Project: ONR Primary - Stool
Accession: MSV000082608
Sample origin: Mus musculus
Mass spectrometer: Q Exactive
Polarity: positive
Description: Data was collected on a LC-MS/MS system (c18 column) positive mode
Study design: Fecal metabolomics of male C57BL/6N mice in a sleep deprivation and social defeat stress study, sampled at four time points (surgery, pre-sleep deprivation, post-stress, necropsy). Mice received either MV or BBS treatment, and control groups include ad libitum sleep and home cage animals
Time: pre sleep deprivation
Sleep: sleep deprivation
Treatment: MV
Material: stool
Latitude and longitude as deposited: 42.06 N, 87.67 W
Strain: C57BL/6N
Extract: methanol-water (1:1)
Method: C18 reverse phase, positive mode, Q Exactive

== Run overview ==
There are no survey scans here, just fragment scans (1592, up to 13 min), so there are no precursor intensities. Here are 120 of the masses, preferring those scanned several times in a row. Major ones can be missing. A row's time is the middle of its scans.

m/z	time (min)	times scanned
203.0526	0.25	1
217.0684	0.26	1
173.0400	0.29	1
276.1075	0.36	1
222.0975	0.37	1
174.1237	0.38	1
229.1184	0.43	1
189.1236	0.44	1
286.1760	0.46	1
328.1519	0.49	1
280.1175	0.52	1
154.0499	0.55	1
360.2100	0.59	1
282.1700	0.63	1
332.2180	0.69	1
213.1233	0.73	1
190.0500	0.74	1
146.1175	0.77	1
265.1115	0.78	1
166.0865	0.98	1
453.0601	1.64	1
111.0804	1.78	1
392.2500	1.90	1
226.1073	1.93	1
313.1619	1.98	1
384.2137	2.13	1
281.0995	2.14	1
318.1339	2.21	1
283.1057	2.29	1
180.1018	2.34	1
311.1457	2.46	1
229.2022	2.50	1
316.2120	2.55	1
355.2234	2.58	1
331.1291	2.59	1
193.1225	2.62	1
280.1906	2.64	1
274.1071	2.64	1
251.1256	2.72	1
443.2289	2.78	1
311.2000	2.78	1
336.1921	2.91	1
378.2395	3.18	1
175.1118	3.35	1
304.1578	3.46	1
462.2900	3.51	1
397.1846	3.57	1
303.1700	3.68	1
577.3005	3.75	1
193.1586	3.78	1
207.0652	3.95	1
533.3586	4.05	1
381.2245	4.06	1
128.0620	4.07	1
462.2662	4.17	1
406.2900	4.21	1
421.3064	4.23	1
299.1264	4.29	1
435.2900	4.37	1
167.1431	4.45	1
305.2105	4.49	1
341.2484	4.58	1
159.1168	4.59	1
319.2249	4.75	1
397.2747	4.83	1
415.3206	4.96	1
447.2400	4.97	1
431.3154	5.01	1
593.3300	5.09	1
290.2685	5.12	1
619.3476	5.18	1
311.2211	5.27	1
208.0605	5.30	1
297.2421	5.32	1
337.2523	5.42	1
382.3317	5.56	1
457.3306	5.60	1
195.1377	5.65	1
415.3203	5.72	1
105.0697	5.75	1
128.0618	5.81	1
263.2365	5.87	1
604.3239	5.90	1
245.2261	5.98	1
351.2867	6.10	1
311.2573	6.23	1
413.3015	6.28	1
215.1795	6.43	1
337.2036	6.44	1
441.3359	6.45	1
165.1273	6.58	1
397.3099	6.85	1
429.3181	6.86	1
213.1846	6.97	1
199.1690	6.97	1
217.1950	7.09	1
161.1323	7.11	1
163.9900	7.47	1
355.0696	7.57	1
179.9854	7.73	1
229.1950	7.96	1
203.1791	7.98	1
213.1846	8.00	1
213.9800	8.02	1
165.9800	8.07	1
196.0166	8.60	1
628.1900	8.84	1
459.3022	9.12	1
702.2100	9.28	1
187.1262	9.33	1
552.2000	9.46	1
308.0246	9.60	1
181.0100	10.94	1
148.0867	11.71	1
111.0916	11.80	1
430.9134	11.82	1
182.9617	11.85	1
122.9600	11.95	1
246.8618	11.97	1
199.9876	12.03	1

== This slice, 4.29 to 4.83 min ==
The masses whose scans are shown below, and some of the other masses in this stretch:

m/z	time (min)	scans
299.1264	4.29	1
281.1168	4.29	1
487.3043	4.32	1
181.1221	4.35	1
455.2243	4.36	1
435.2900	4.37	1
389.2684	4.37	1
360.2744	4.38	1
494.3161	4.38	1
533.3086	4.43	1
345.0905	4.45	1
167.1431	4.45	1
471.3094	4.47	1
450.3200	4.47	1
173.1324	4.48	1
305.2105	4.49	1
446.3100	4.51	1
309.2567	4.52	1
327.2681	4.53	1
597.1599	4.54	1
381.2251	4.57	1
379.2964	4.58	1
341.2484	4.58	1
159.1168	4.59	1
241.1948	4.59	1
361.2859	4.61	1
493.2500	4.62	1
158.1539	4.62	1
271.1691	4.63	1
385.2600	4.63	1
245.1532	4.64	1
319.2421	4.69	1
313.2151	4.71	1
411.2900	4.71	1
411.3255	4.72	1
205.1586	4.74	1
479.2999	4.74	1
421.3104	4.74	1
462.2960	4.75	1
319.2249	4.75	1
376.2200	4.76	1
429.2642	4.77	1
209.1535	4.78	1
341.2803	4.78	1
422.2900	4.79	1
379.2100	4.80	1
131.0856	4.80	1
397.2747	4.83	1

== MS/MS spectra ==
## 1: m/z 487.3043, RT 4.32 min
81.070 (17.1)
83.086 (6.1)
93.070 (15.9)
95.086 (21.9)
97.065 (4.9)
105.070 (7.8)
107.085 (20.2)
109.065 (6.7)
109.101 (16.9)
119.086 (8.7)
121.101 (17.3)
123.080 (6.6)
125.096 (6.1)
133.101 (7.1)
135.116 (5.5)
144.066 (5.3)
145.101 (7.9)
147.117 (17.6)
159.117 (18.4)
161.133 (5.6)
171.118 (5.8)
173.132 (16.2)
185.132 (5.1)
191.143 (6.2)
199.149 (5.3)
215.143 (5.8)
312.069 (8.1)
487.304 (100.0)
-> Low-mass fragments fit 173.132 C13H17+, 171.118 C13H15+, 161.133 C12H17+, 159.117 C12H15+, 147.117 C11H15+, 145.101 C11H13+, 144.066 C6H10NO3+, 135.116 C10H15+, 133.101 C10H13+, 125.096 C8H13O+, 121.101 C9H13+, 119.086 C9H11+, 109.101 C8H13+, 107.085 C8H11+, 105.070 C8H9+, 95.086 C7H11+, 93.070 C7H9+, 83.086 C6H11+, 81.070 C6H9+.

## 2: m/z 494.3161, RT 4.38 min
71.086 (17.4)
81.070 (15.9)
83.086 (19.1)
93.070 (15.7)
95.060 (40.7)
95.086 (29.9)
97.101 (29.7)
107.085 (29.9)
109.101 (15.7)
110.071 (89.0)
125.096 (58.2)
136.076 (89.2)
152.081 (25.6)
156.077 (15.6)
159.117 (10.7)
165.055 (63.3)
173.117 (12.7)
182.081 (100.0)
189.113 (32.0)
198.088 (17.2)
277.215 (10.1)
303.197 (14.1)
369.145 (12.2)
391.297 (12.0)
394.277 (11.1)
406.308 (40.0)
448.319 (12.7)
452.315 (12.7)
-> Low-mass fragments fit 173.117 C9H17O3+, 159.117 C12H15+, 156.077 C6H10N3O2+, 152.081 C7H10N3O+, 136.076 C8H10NO+, 125.096 C8H13O+, 110.071 C5H8N3+, 109.101 C8H13+, 107.085 C8H11+, 97.101 C7H13+, 95.086 C7H11+, 95.060 C5H7N2+, 93.070 C7H9+, 83.086 C6H11+, 81.070 C6H9+, 71.086 C5H11+. Commonly read as 136.076 (tyrosine immonium), 110.071 (histidine immonium), though other structures fit.

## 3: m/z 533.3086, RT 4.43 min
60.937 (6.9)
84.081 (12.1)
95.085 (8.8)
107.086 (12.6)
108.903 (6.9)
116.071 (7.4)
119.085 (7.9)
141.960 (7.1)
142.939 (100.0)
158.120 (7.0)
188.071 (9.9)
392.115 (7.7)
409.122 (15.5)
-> Low-mass fragments fit 119.085 C9H11+, 116.071 C5H10NO2+, 107.086 C8H11+, 95.085 C7H11+, 84.081 C5H10N+.

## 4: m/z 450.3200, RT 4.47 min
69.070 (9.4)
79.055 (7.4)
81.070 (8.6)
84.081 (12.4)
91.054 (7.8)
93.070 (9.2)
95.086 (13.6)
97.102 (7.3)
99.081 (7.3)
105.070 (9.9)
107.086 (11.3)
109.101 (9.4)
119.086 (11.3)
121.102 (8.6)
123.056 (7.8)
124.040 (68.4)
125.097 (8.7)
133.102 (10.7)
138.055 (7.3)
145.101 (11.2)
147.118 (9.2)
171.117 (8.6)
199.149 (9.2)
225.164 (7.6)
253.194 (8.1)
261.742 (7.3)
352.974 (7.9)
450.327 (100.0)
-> Formula candidates: C26H44NO5+ 0.59. Under C26H44NO5+: assigned ions: 225.164 C17H21+, 199.149 C15H19+, 171.117 C13H15+, 147.118 C11H15+, 145.101 C11H13+, 138.055 C7H8NO2+, 133.102 C10H13+, 125.097 C8H13O+, 124.040 C6H6NO2+, 121.102 C9H13+, 119.086 C9H11+, 109.101 C8H13+, 107.086 C8H11+, 105.070 C8H9+, 99.081 C6H11O+, 97.102 C7H13+, 95.086 C7H11+, 93.070 C7H9+, 91.054 C7H7+, 84.081 C5H10N+, 81.070 C6H9+, 79.055 C6H7+, 69.070 C5H9+.

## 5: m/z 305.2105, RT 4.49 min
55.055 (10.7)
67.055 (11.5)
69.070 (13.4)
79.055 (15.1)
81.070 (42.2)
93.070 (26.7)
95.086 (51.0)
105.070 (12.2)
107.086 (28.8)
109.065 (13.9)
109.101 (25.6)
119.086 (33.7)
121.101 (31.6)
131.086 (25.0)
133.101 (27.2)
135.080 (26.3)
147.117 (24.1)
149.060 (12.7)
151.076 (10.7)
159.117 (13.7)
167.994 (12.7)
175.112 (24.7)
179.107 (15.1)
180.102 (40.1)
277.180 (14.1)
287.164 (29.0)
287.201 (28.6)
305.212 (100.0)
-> Ion formula probably C19H29O3+.
Peak formulas, by exact mass:
305.212: precursor
287.201: C19H27O2+
277.180: C17H25O3+
179.107: C11H15O2+
175.112: C12H15O+
159.117: C12H15+
151.076: C9H11O2+
149.060: C9H9O2+
147.117: C11H15+
135.080: C9H11O+
133.101: C10H13+
131.086: C10H11+
121.101: C9H13+
119.086: C9H11+
109.101: C8H13+
109.065: C7H9O+
107.086: C8H11+
105.070: C8H9+
95.086: C7H11+
93.070: C7H9+
81.070: C6H9+
79.055: C6H7+
69.070: C5H9+
67.055: C5H7+
55.055: C4H7+

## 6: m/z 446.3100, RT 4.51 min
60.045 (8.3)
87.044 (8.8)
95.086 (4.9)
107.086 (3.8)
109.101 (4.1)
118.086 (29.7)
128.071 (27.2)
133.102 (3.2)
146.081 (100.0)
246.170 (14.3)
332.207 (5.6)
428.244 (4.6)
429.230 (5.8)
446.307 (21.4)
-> Formula candidates: C23H44NO7+ 0.89. The first would be C23H43NO7 as [M+H]+. Under C23H44NO7+: peaks explained: 332.207 C16H30NO6+, 246.170 C12H24NO4+, 146.081 C6H12NO3+, 128.071 C6H10NO2+, 118.086 C5H12NO2+, 109.101 C8H13+, 95.086 C7H11+, 87.044 C4H7O2+, 60.045 C2H6NO+.

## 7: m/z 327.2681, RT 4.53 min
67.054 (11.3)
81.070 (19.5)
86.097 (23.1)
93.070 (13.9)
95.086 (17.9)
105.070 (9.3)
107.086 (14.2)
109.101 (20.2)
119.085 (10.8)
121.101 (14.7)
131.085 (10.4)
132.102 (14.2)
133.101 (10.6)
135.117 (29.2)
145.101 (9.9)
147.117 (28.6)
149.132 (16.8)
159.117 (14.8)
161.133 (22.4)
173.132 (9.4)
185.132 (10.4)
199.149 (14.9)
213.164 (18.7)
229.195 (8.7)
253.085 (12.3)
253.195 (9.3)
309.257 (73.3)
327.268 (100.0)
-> Losses from the precursor: H2O to 309.257. Low-mass fragments fit 173.132 C13H17+, 161.133 C12H17+, 159.117 C12H15+, 149.132 C11H17+, 147.117 C11H15+, 145.101 C11H13+, 135.117 C10H15+, 133.101 C10H13+, 131.085 C10H11+, 121.101 C9H13+, 119.085 C9H11+, 109.101 C8H13+, 107.086 C8H11+, 105.070 C8H9+, 95.086 C7H11+, 93.070 C7H9+, 86.097 C5H12N+, 81.070 C6H9+, 67.054 C5H7+. Commonly read as 86.097 (leucine or isoleucine immonium), though other structures fit.

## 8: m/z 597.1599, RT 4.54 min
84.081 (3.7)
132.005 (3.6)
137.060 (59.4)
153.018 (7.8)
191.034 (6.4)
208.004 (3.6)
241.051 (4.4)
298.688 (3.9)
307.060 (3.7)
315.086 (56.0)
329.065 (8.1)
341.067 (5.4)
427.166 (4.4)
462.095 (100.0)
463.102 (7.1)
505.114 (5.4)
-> Ion formula probably C30H29O13+.
Peak formulas, by exact mass:
505.114: C27H21O10+
463.102: C25H19O9+
462.095: C25H18O9+•
341.067: C18H13O7+
329.065: C17H13O7+
315.086: C17H15O6+
241.051: C14H9O4+
191.034: C10H7O4+
153.018: C7H5O4+
137.060: C8H9O2+

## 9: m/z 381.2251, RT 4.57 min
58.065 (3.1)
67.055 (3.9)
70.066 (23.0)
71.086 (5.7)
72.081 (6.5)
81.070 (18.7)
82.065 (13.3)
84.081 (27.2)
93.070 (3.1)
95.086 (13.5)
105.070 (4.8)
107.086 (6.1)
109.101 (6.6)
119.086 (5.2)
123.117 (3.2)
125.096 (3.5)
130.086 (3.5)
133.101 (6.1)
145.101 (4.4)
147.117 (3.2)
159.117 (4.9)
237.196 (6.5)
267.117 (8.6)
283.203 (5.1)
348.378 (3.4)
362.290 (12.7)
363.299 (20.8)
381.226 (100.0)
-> Low-mass fragments fit 159.117 C12H15+, 147.117 C11H15+, 145.101 C11H13+, 133.101 C10H13+, 130.086 C6H12NO2+, 125.096 C8H13O+, 123.117 C9H15+, 119.086 C9H11+, 109.101 C8H13+, 107.086 C8H11+, 105.070 C8H9+, 95.086 C7H11+, 93.070 C7H9+, 84.081 C5H10N+, 82.065 C5H8N+, 81.070 C6H9+, 72.081 C4H10N+, 71.086 C5H11+, 70.066 C4H8N+, 67.055 C5H7+, 58.065 C3H8N+. Commonly read as 84.081 (lysine or pipecolate immonium), 70.066 (proline immonium), though other structures fit.

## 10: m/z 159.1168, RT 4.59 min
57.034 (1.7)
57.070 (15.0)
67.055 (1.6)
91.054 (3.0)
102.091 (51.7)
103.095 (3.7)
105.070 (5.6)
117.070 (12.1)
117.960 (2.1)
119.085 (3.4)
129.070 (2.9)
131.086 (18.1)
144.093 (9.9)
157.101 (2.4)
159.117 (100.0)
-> The ion is C12H15+.
Ranked candidates for C12H16O [M+H-H2O]+:
6% 1,6-dimethyl-3,4-dihydro-2H-naphthalen-1-ol, Cc1ccc2c(c1)CCCC2(C)O
5% 4,6-dimethyl-1,2,3,4-tetrahydronaphthalen-1-ol, Cc1ccc2c(c1)C(C)CCC2O
4% 4,5-dimethyl-1,2,3,4-tetrahydronaphthalen-1-ol, Cc1cccc2c1C(C)CCC2O
85% not listed
Peak formulas, by exact mass:
159.117: precursor
144.093: C11H12+•
131.086: C10H11+
129.070: C10H9+
119.085: C9H11+
117.070: C9H9+
105.070: C8H9+
91.054: C7H7+
57.070: C4H9+

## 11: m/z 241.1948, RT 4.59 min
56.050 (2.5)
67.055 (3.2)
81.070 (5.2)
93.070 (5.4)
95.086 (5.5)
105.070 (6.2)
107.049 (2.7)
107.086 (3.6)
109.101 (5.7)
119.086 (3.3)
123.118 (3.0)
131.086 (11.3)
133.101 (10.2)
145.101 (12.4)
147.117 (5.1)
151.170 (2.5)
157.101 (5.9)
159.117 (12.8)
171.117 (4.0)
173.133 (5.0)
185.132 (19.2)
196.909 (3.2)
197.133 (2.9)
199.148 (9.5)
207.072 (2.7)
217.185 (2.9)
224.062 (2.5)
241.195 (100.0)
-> Ion C18H25+, likely [M+H-2H2O]+ of C18H28O2; structure open.
Ranked candidates:
25% 19 norandrosterone, CC12CCC3C4CCC(O)CC4CCC3C1CCC2=O as [M+H-2H2O]+
8% CC1=C2CCC3C4=C(CCC3C2CC1)CC(O)CC4 as [M+H-H2O]+
3% CC12CCC3C4=C(CCCC4)CCC3C1CCC2=O as [M+H-H2O]+
64% not listed
Peak formulas, by exact mass:
241.195: precursor
199.148: C15H19+
197.133: C15H17+
185.132: C14H17+
173.133: C13H17+
171.117: C13H15+
159.117: C12H15+
157.101: C12H13+
147.117: C11H15+
145.101: C11H13+
133.101: C10H13+
131.086: C10H11+
123.118: C9H15+
119.086: C9H11+
109.101: C8H13+
107.086: C8H11+
105.070: C8H9+
95.086: C7H11+
93.070: C7H9+
81.070: C6H9+
67.055: C5H7+

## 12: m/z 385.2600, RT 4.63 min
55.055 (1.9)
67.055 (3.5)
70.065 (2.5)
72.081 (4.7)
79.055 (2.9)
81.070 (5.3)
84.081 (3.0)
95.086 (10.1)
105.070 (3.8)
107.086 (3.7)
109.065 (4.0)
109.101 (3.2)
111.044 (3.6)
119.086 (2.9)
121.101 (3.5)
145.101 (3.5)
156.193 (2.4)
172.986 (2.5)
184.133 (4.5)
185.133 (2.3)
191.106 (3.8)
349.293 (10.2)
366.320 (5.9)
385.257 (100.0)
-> Low-mass fragments fit 145.101 C11H13+, 121.101 C9H13+, 119.086 C9H11+, 111.044 C6H7O2+, 109.101 C8H13+, 109.065 C7H9O+, 107.086 C8H11+, 105.070 C8H9+, 95.086 C7H11+, 84.081 C5H10N+, 81.070 C6H9+, 79.055 C6H7+, 72.081 C4H10N+, 70.065 C4H8N+, 67.055 C5H7+, 55.055 C4H7+. Commonly read as 84.081 (lysine or pipecolate immonium), 70.065 (proline immonium), though other structures fit.

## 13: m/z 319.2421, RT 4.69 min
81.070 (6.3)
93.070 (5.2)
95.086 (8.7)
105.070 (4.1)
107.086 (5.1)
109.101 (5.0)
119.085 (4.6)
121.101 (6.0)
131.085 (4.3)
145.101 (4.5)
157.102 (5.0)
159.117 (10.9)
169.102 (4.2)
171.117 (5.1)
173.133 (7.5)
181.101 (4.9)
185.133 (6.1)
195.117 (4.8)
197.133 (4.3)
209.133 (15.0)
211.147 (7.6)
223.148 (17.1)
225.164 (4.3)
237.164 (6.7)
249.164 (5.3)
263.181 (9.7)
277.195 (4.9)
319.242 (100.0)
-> Ion formula probably C24H31+.
Peak formulas, by exact mass:
319.242: precursor
277.195: C21H25+
263.181: C20H23+
249.164: C19H21+
237.164: C18H21+
225.164: C17H21+
223.148: C17H19+
211.147: C16H19+
209.133: C16H17+
197.133: C15H17+
195.117: C15H15+
185.133: C14H17+
181.101: C14H13+
173.133: C13H17+
171.117: C13H15+
169.102: C13H13+
159.117: C12H15+
157.102: C12H13+
145.101: C11H13+
131.085: C10H11+
121.101: C9H13+
119.085: C9H11+
109.101: C8H13+
107.086: C8H11+
105.070: C8H9+
95.086: C7H11+
93.070: C7H9+
81.070: C6H9+

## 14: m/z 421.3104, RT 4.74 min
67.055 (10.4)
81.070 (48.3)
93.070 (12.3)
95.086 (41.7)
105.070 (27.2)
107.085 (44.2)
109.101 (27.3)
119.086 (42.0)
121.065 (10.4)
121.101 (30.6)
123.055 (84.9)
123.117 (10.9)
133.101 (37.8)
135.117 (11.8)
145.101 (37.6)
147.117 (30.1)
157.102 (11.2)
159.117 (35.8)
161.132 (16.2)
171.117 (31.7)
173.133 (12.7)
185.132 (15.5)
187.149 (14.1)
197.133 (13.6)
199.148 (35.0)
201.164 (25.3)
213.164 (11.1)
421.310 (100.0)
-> Ion formula probably C29H41O2+.
Peak formulas, by exact mass:
421.310: precursor
213.164: C16H21+
201.164: C15H21+
199.148: C15H19+
197.133: C15H17+
187.149: C14H19+
185.132: C14H17+
173.133: C13H17+
171.117: C13H15+
161.132: C12H17+
159.117: C12H15+
157.102: C12H13+
147.117: C11H15+
145.101: C11H13+
135.117: C10H15+
133.101: C10H13+
123.117: C9H15+
121.101: C9H13+
121.065: C8H9O+
119.086: C9H11+
109.101: C8H13+
107.085: C8H11+
105.070: C8H9+
95.086: C7H11+
93.070: C7H9+
81.070: C6H9+
67.055: C5H7+

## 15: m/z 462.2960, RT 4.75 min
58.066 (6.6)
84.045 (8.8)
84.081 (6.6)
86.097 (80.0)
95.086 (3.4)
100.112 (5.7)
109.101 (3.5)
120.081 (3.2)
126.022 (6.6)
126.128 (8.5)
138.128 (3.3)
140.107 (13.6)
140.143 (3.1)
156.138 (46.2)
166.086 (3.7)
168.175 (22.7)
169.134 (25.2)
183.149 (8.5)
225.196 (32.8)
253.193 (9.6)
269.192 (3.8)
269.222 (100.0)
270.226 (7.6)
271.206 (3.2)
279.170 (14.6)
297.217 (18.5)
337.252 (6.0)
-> Ion C25H40N3O5+, likely [M+H]+ of C25H39N3O5; structure open.
Peak formulas, by exact mass:
337.252: C24H33O+
297.217: C16H29N2O3+
279.170: C15H23N2O3+
269.222: C15H29N2O2+
225.196: C13H25N2O+
183.149: C10H19N2O+
169.134: C9H17N2O+
168.175: C11H22N+
156.138: C9H18NO+
140.107: C8H14NO+
126.128: C8H16N+
100.112: C6H14N+
86.097: C5H12N+
84.081: C5H10N+
84.045: C4H6NO+
58.066: C3H8N+

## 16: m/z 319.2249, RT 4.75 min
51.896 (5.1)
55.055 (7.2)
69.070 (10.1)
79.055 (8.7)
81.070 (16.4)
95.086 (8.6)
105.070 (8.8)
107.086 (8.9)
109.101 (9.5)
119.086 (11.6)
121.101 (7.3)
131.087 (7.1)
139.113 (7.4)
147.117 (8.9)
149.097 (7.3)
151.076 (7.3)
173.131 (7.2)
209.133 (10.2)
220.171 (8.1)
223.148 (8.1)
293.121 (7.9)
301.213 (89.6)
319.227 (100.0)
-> Low-mass fragments fit 121.101 C9H13+, 119.086 C9H11+, 109.101 C8H13+, 107.086 C8H11+, 105.070 C8H9+, 95.086 C7H11+, 81.070 C6H9+, 79.055 C6H7+, 69.070 C5H9+, 55.055 C4H7+.

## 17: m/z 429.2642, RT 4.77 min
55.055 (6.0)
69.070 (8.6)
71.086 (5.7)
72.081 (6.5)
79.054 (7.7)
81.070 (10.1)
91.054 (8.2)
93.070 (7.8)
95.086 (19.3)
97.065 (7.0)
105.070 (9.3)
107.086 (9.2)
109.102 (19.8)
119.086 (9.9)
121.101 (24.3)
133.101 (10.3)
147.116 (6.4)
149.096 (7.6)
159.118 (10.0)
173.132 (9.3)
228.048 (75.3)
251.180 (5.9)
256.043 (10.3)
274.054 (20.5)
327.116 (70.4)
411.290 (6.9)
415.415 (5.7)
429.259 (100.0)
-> Low-mass fragments fit 173.132 C13H17+, 149.096 C10H13O+, 147.116 C11H15+, 133.101 C10H13+, 121.101 C9H13+, 119.086 C9H11+, 109.102 C8H13+, 107.086 C8H11+, 105.070 C8H9+, 97.065 C6H9O+, 95.086 C7H11+, 93.070 C7H9+, 91.054 C7H7+, 81.070 C6H9+, 79.054 C6H7+, 72.081 C4H10N+, 71.086 C5H11+, 69.070 C5H9+, 55.055 C4H7+.

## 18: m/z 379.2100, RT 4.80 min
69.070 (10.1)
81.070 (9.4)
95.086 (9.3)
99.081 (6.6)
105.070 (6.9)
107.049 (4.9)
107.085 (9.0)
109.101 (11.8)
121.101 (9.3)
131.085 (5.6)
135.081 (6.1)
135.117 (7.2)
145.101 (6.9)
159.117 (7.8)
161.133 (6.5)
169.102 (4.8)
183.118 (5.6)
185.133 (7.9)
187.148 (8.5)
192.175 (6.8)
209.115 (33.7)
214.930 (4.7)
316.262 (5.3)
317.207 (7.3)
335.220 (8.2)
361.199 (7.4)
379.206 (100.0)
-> Losses from the precursor: H2O to 361.199, CO2 to 335.220. Low-mass fragments fit 161.133 C12H17+, 159.117 C12H15+, 145.101 C11H13+, 135.117 C10H15+, 135.081 C9H11O+, 131.085 C10H11+, 121.101 C9H13+, 109.101 C8H13+, 107.085 C8H11+, 107.049 C7H7O+, 105.070 C8H9+, 99.081 C6H11O+, 95.086 C7H11+, 81.070 C6H9+, 69.070 C5H9+.

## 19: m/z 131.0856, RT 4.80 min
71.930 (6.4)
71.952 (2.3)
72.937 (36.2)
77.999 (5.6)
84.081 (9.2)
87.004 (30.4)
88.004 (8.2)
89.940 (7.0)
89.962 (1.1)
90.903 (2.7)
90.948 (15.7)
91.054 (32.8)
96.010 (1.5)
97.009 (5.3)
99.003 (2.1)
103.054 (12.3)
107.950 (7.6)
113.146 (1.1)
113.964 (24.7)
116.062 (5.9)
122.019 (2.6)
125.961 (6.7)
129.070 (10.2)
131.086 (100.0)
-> Losses from the precursor: C2H4 to 103.054. Low-mass fragments fit 129.070 C10H9+, 103.054 C8H7+, 91.054 C7H7+. Commonly read as 91.054 (benzyl or tropylium), though other structures fit.

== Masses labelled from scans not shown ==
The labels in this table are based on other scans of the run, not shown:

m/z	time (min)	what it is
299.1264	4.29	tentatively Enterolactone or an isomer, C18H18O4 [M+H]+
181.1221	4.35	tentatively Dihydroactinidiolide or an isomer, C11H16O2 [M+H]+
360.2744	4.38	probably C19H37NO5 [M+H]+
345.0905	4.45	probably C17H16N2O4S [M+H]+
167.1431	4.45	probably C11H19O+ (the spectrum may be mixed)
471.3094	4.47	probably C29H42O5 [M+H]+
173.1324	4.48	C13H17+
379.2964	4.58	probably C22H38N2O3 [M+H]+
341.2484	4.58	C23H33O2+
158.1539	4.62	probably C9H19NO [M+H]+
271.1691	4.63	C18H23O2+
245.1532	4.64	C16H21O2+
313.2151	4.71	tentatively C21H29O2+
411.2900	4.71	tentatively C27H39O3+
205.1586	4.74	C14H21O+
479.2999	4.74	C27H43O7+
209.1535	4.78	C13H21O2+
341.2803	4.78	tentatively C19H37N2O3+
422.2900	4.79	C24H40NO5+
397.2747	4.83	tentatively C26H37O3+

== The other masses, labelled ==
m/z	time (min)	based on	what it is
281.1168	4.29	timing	probably [M+H-H2O]+ of the molecule that gives 299.1264 (tentatively Enterolactone or an isomer)
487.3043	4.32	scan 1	unassigned
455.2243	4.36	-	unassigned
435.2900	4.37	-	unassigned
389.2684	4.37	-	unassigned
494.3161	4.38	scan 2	unassigned
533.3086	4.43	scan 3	unassigned
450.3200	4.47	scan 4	unassigned
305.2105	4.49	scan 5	tentatively C19H29O3+
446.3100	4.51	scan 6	unassigned
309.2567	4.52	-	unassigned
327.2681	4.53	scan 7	unassigned
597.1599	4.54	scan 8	tentatively C30H29O13+
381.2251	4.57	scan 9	unassigned
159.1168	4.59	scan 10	C12H15+
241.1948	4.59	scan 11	probably C18H28O2 [M+H-2H2O]+
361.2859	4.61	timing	probably [M+H-H2O]+ of the molecule that gives 379.2964 (C22H38N2O3)
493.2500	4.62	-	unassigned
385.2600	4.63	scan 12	unassigned
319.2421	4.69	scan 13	tentatively C24H31+
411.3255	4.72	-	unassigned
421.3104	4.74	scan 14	tentatively C29H41O2+
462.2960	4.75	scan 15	probably C25H39N3O5 [M+H]+
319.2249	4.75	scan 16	unassigned
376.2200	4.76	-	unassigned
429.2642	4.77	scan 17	unassigned
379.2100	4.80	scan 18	unassigned
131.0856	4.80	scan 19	unassigned

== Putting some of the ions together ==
- At 4.29 min, 2 masses probably come from one molecule, tentatively Enterolactone or an isomer (C18H18O4): 299.1264 [M+H]+ and 281.1168 [M+H-H2O]+.
- At 4.58 min, 2 masses probably come from one molecule, C22H38N2O3: 379.2964 [M+H]+ and 361.2859 [M+H-H2O]+.